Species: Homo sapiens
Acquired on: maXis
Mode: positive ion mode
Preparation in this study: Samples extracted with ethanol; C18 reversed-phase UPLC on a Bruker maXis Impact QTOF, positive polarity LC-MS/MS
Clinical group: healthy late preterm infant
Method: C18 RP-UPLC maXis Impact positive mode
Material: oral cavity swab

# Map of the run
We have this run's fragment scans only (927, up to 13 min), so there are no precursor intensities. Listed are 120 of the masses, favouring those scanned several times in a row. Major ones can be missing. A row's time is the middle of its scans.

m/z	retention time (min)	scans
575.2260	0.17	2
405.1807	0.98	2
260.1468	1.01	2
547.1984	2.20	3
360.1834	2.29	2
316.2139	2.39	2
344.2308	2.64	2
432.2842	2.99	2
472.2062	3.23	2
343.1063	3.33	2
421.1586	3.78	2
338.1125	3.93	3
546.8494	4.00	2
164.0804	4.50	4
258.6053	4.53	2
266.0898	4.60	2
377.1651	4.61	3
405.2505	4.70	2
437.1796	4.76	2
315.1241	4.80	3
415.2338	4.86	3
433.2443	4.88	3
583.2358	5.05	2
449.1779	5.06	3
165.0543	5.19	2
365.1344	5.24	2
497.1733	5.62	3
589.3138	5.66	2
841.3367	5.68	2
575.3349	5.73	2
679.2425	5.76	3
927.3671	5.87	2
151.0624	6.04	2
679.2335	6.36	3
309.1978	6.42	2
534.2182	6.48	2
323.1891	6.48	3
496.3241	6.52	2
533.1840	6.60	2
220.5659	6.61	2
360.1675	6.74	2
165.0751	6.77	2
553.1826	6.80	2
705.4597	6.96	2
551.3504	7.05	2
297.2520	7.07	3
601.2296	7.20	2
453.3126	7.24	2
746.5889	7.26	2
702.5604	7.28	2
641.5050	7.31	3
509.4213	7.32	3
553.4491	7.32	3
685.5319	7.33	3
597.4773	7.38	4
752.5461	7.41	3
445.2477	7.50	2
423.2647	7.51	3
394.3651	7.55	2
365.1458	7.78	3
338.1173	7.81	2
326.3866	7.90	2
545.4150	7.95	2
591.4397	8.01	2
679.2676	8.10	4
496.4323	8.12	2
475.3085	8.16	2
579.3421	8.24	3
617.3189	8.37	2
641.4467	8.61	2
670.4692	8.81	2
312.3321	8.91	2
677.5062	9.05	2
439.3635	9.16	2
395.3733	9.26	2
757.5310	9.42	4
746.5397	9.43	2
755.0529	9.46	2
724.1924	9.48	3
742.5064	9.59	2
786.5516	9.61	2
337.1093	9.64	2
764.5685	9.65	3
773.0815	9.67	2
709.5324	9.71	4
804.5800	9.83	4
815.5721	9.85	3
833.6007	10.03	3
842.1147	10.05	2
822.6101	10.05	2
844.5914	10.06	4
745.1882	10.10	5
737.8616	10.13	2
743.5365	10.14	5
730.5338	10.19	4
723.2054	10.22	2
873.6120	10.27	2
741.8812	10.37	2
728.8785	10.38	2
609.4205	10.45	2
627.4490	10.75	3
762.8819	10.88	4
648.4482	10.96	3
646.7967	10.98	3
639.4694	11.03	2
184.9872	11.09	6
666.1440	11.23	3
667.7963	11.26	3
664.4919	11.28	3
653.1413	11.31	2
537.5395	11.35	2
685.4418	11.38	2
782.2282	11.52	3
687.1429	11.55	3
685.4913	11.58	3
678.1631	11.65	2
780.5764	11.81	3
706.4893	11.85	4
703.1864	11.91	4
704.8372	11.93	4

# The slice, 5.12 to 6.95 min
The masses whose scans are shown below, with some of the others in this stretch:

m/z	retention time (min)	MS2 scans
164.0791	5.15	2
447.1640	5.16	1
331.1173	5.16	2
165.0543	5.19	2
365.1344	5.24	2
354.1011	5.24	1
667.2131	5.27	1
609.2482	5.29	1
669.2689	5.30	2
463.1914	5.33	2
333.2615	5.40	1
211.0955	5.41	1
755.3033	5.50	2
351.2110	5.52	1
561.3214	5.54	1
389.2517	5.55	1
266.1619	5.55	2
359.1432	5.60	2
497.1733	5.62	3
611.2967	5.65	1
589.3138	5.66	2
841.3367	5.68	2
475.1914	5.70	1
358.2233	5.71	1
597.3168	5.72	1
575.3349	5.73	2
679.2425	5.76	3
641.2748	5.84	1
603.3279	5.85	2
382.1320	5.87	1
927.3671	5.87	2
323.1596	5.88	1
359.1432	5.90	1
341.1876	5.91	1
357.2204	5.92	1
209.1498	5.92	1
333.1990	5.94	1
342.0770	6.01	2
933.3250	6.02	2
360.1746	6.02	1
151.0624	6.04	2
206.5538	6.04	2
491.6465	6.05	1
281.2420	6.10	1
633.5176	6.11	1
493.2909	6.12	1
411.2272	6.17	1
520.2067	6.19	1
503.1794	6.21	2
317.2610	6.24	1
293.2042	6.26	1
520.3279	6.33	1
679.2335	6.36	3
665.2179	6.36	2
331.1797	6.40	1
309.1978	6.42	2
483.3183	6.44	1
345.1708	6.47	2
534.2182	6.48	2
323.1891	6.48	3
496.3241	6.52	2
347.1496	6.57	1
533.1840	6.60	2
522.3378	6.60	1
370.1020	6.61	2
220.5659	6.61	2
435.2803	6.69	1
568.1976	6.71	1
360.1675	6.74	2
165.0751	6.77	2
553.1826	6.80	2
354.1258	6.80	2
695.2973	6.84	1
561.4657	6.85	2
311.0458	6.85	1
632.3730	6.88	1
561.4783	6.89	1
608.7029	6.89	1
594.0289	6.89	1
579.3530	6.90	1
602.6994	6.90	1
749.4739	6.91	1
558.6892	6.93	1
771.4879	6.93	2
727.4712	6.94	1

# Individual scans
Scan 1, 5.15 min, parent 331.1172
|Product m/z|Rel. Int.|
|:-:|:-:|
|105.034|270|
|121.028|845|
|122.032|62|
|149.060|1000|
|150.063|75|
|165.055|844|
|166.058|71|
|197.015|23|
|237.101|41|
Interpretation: C18H19O6+; most likely C18H18O6 as [M+H]+. No structure assigned. Class: Benzene and substituted derivatives.
Peak formulas, by exact mass: 105.034 C7H5O+ | 121.028 C7H5O2+ | 149.060 C9H9O2+ | 165.055 C9H9O3+
Chance of each structure for C18H18O6 [M+H]+: O=C(OCCOCCOC(=O)c1ccc(O)cc1)c1ccccc1 (in silico) 17% | O=C(OCCOCCOC(=O)c1ccccc1O)c1ccccc1 (in silico) 6% | something else 77%

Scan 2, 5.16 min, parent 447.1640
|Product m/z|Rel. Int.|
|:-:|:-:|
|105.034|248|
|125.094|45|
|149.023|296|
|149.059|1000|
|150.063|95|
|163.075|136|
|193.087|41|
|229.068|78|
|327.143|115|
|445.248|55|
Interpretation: Best ion formula, uncertain: C23H27O9+. Class: Benzene and substituted derivatives.
Peak formulas, by exact mass: 105.034 C7H5O+ | 149.023 C8H5O3+ | 149.059 C9H9O2+ | 163.075 C10H11O2+ | 193.087 C11H13O3+ | 229.068 C17H9O+ | 327.143 C16H23O7+
Chance of each structure for C23H26O9 [M+H]+: O=C(OCCOCCOCCOCCOC(=O)c1ccccc1C(=O)O)c1ccccc1 (in silico) 13% | O=C(OCCOCCOC(=O)c1ccccc1C(=O)OCCOCCO)c1ccccc1 (in silico) 6% | something else 81%

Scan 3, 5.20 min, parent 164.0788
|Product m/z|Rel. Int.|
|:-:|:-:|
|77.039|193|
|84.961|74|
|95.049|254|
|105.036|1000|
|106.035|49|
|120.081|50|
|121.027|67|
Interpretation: The ion is C10H11O2+. The selected precursor is its M+1 isotope peak.

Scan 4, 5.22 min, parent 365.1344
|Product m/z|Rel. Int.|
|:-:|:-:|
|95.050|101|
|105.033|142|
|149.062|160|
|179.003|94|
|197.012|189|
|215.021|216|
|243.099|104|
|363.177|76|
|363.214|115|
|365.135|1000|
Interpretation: Best ion formula, uncertain: C20H22NaO5+. This scan alone may not settle the call.

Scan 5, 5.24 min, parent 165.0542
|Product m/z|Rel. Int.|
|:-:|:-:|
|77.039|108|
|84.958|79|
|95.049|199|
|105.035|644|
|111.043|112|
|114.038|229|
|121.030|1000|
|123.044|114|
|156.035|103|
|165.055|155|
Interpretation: The ion is C9H9O3+.
Peak formulas, by exact mass: 77.039 C6H5+ (C3H4O3 lost) | 95.049 C6H7O+ (C3H2O2 lost) | 105.035 C7H5O+ (C2H4O2 lost) | 111.043 C6H7O2+ (C3H2O lost) | 121.030 C7H5O2+ (C2H4O lost) | 123.044 C7H7O2+ (C2H2O lost) | 165.055 precursor

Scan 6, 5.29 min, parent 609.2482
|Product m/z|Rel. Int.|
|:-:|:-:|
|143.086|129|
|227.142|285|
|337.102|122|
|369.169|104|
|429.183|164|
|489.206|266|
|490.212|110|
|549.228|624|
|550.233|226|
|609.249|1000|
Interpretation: C28H42NaO13+; most likely C28H42O13 as [M+Na]+. No structure assigned.
Peak formulas, by exact mass: 337.102 C9H21O13+ | 369.169 C20H26NaO5+ | 489.206 C24H34NaO9+ | 549.228 C26H38NaO11+ (C2H4O2 lost) | 609.249 precursor

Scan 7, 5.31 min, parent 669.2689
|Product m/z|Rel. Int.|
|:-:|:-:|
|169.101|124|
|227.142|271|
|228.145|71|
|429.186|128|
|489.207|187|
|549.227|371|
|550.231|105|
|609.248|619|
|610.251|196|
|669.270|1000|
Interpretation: Best ion formula, uncertain: C30H46NaO15+. This scan alone may not settle the call.
Peak formulas, by exact mass: 429.186 C22H30NaO7+ | 489.207 C24H34NaO9+ | 549.227 C26H38NaO11+ | 609.248 C28H42NaO13+ (C2H4O2 lost) | 669.270 precursor

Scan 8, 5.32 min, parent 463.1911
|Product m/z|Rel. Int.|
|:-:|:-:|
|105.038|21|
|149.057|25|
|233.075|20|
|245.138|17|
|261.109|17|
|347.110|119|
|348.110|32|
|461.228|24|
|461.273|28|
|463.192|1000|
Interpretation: C22H32NaO9+; most likely C22H32O9 as [M+Na]+. No structure assigned. This scan alone may not settle the call.
Peak formulas, by exact mass: 149.057 C7H10NaO2+ | 261.109 C13H18NaO4+ | 347.110 C16H20NaO7+ | 463.192 precursor

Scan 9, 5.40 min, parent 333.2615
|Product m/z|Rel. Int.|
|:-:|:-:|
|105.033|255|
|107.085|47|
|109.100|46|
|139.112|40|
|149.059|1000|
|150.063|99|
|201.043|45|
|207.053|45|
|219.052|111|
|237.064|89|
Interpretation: The ion is C18H37O5+. This scan alone may not settle the call.

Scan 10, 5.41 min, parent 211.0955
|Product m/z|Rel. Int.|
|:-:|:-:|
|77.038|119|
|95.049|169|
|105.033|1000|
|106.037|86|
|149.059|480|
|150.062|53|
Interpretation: [M+H]+ of C11H14O4, probably 2-(2-Hydroxyethoxy)ethyl benzoate, O=C(OCCOCCO)c1ccccc1.
Peak formulas, by exact mass: 77.038 C6H5+ phenyl | 95.049 C6H7O+ | 105.033 C7H5O+ benzoyl | 149.059 C9H9O2+ (C2H6O2 lost)
Chance of each structure for C11H14O4 [M+H]+: 2-(2-Hydroxyethoxy)ethyl benzoate, O=C(OCCOCCO)c1ccccc1 75% | something else 25%

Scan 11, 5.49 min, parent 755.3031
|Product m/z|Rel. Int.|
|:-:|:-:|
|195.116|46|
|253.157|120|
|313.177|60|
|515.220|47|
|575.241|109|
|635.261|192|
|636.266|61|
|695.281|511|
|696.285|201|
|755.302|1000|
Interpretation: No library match. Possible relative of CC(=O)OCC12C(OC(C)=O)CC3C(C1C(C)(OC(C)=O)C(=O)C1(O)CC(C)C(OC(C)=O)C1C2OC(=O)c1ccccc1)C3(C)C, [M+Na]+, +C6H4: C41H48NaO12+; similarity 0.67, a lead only. No confident formula. Neutral losses: C2H4O2 to 695.281, C6H12O6 to 575.241.

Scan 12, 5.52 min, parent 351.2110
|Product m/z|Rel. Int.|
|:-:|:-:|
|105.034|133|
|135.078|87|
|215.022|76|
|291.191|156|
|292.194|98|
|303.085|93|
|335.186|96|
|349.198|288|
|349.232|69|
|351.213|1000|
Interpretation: Best ion formula, uncertain: C18H32NaO5+. This scan alone may not settle the call.

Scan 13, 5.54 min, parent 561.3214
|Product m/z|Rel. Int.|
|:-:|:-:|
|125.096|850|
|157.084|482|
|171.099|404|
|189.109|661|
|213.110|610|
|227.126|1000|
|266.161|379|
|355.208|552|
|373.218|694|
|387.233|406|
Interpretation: Best ion formula, uncertain: C28H49O11+. This scan alone may not settle the call.

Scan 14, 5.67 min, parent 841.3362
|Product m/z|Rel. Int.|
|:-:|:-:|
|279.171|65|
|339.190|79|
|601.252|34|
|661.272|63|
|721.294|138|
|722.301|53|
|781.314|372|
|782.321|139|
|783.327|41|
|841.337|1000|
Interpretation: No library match. No confident formula. Neutral losses: C2H4O2 to 781.314, C6H12O6 to 661.272.

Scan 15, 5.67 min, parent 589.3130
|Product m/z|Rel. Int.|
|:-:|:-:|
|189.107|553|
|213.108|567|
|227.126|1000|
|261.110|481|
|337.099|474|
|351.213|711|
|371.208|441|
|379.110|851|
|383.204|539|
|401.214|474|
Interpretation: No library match. No confident formula.

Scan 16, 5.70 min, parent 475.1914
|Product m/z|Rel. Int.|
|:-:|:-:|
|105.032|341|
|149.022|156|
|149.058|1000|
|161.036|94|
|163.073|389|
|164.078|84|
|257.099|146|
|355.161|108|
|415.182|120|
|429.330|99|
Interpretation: Best ion formula, uncertain: C25H31O9+. This ion alone may not settle the call. Some main peaks are unassigned, so the spectrum may be mixed.

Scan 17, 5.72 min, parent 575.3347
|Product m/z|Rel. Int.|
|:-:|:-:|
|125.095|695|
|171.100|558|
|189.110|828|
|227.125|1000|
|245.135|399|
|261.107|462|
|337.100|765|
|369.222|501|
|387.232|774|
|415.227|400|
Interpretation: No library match. No confident formula.

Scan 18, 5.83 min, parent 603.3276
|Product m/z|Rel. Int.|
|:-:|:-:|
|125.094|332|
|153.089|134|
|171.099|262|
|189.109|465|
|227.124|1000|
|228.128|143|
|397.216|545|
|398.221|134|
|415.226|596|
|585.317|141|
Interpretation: Best ion formula, uncertain: C30H49O12+. The selected precursor is its M+2 isotope peak.

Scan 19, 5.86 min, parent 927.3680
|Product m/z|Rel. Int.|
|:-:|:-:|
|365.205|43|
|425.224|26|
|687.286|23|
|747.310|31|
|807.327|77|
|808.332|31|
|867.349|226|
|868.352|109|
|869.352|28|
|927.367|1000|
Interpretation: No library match. No confident formula. Neutral losses: C2H4O2 to 867.349, C6H12O6 to 747.310.

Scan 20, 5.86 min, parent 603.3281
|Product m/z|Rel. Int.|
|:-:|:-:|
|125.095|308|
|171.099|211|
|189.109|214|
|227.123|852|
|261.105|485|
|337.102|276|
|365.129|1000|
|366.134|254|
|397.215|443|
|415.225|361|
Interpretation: Best ion formula, uncertain: C30H49O12+. The selected precursor is its M+2 isotope peak.

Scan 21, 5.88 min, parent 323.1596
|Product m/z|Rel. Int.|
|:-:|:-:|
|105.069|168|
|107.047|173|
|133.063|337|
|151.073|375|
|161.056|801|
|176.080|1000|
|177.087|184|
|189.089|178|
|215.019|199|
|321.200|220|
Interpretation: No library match. Tentative formulas, best first: C16H23N2O5+ 0.11.

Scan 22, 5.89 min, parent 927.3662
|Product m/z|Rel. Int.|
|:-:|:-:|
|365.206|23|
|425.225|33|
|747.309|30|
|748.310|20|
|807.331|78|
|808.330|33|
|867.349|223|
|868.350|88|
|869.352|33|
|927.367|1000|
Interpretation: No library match. No confident formula. Neutral losses: C2H4O2 to 867.349, C6H12O6 to 747.309.

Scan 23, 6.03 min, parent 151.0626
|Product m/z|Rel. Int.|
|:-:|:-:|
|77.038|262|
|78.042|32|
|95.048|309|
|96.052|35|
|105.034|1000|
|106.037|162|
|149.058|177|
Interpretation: C6H7N4O+; most likely C6H6N4O as [M+H]+. No structure assigned. This scan alone may not settle the call.

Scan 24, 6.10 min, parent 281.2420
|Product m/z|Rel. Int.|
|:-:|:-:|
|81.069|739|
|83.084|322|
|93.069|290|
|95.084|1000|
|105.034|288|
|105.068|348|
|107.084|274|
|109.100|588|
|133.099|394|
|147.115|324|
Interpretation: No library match. No confident formula.

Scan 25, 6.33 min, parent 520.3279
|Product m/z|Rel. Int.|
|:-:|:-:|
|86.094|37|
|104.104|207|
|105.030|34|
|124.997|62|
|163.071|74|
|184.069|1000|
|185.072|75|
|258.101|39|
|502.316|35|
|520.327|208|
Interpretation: Best ion formula, uncertain: C24H50NNaO7P+. The selected precursor is its M+2 isotope peak.

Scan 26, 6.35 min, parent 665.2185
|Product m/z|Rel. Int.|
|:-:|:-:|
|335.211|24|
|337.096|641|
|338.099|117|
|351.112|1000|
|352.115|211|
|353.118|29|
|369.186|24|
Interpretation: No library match. Tentative formulas, best first: C42H33O8+ 0.12.

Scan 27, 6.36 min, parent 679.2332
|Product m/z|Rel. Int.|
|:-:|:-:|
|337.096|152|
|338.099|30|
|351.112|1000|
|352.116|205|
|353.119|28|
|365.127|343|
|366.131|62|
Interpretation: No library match. Tentative formulas, best first: C43H35O8+ 0.15.

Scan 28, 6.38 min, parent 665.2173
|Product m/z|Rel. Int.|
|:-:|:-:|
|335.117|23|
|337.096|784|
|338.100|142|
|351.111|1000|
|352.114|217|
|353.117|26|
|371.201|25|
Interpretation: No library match. Tentative formulas, best first: C42H33O8+ 0.15.

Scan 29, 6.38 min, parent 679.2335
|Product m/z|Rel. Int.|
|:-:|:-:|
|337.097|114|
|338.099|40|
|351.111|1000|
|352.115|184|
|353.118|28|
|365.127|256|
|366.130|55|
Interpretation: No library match. Tentative formulas, best first: C43H35O8+ 0.12.

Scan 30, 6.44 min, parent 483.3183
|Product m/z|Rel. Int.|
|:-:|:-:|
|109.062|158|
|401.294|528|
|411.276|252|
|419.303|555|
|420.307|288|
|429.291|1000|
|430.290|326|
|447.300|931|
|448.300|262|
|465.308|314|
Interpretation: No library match. No confident formula. Neutral losses: H2O to 465.308, 2 H2O to 447.300, 3 H2O to 429.291, CH2O2 + H2O to 419.303.

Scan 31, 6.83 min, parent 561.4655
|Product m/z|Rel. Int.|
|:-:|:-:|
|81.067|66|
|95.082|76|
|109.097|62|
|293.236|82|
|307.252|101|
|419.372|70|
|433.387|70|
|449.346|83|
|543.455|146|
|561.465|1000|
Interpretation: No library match. No confident formula. Neutral losses: H2O to 543.455.

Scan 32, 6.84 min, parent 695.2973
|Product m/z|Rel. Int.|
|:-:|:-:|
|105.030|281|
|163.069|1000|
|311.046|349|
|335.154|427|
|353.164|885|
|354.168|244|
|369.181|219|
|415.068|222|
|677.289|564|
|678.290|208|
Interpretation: Ion C37H44FN2O10+; neutral C37H43FN2O10, RDBE 17; structure open.
Peak formulas, by exact mass: 105.030 C2H5N2O3+ | 163.069 C9H8FN2+ | 415.068 C20H15O10+ | 677.289 C37H42FN2O9+ (H2O lost)

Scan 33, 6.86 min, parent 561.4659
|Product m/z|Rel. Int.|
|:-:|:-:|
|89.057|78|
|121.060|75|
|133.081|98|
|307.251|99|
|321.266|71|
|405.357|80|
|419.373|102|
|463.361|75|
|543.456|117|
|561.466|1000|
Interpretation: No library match. No confident formula. Neutral losses: H2O to 543.456.

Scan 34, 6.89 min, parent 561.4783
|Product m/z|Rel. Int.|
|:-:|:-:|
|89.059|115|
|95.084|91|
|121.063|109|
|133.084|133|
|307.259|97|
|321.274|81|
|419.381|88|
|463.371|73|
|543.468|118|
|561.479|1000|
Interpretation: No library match. No confident formula. Neutral losses: H2O to 543.468. By mass alone: 89.059 C4H9O2+.

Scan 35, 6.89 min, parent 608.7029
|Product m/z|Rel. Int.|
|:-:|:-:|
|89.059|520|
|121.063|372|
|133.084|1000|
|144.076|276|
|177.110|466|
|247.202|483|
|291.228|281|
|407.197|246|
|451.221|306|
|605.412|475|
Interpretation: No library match. No confident formula. By mass alone: 144.076 C5H10N3O2+, 89.059 C4H9O2+.

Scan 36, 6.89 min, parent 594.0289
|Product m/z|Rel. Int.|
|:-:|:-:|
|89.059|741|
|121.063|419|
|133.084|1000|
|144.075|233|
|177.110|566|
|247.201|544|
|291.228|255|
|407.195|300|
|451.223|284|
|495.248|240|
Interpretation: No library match. No confident formula. By mass alone: 89.059 C4H9O2+.

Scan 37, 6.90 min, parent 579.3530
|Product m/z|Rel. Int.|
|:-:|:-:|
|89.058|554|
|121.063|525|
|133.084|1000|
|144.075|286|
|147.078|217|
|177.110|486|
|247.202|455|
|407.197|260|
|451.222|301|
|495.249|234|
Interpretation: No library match. No confident formula. By mass alone: 89.058 C4H9O2+.

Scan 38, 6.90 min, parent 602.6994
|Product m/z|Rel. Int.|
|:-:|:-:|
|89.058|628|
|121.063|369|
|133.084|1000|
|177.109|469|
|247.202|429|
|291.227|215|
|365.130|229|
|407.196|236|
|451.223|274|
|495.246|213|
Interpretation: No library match. No confident formula. By mass alone: 89.058 C4H9O2+.

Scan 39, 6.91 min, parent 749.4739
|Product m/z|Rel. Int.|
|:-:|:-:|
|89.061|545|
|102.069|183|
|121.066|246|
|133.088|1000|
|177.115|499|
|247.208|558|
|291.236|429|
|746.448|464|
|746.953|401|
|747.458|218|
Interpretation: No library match. No confident formula. By mass alone: 89.061 C4H9O2+.

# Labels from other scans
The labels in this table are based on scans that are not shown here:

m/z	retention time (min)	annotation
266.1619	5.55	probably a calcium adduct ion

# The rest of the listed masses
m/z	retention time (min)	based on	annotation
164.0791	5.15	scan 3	perhaps an isotope peak of C10H11O2+
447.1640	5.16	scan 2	tentatively C23H27O9+
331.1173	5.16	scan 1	probably C18H18O6 [M+H]+
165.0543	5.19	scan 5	C9H9O3+
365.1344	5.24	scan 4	tentatively C20H22NaO5+
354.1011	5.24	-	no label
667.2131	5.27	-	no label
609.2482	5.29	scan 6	probably C28H42O13 [M+Na]+
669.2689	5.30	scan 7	tentatively C30H46NaO15+
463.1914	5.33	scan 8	probably C22H32O9 [M+Na]+
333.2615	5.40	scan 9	probably C18H37O5+
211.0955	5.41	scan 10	likely 2-(2-Hydroxyethoxy)ethyl benzoate, C11H14O4 [M+H]+, usually a lab contaminant
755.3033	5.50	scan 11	no label
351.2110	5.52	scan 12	tentatively C18H32NaO5+
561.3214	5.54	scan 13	tentatively C28H49O11+
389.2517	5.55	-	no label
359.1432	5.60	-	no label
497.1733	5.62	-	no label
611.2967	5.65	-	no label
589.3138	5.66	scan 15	no label
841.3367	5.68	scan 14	no label
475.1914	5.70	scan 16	tentatively C25H31O9+ (the spectrum may be mixed)
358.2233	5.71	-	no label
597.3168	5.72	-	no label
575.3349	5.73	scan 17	no label
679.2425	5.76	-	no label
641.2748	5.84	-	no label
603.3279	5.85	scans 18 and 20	perhaps an isotope peak of C30H49O12+
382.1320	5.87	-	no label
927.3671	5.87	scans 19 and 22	no label
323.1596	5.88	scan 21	no label
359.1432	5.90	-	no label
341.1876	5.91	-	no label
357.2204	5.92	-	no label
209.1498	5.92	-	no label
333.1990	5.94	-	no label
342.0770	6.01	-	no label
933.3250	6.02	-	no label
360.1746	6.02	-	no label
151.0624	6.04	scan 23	probably C6H6N4O [M+H]+
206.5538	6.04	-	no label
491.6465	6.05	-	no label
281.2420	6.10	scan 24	no label
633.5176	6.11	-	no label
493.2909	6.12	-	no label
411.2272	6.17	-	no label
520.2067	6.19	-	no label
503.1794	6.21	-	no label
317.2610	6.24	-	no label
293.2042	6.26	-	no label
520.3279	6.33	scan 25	perhaps an isotope peak of C24H50NNaO7P+
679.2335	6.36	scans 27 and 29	no label
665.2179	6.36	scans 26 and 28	no label
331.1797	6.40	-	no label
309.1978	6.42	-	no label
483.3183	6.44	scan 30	no label
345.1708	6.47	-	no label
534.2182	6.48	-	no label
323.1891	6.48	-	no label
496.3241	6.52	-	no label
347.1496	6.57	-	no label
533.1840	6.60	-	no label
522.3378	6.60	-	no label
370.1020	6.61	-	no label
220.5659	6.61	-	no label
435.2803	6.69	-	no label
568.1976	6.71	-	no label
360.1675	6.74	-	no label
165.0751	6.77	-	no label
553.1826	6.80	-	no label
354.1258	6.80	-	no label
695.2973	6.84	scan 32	C37H44FN2O10+
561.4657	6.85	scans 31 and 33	no label
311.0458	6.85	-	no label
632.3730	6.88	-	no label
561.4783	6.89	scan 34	no label
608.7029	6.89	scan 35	no label
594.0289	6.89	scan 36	no label
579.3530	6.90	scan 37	no label
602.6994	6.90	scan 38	no label
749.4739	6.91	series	probably an ethoxylated polymer, one of a series 44.026 Da apart in neutral mass
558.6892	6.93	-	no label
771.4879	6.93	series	probably an ethoxylated polymer, one of a series 44.026 Da apart in neutral mass
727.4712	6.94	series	probably an ethoxylated polymer, one of a series 44.026 Da apart in neutral mass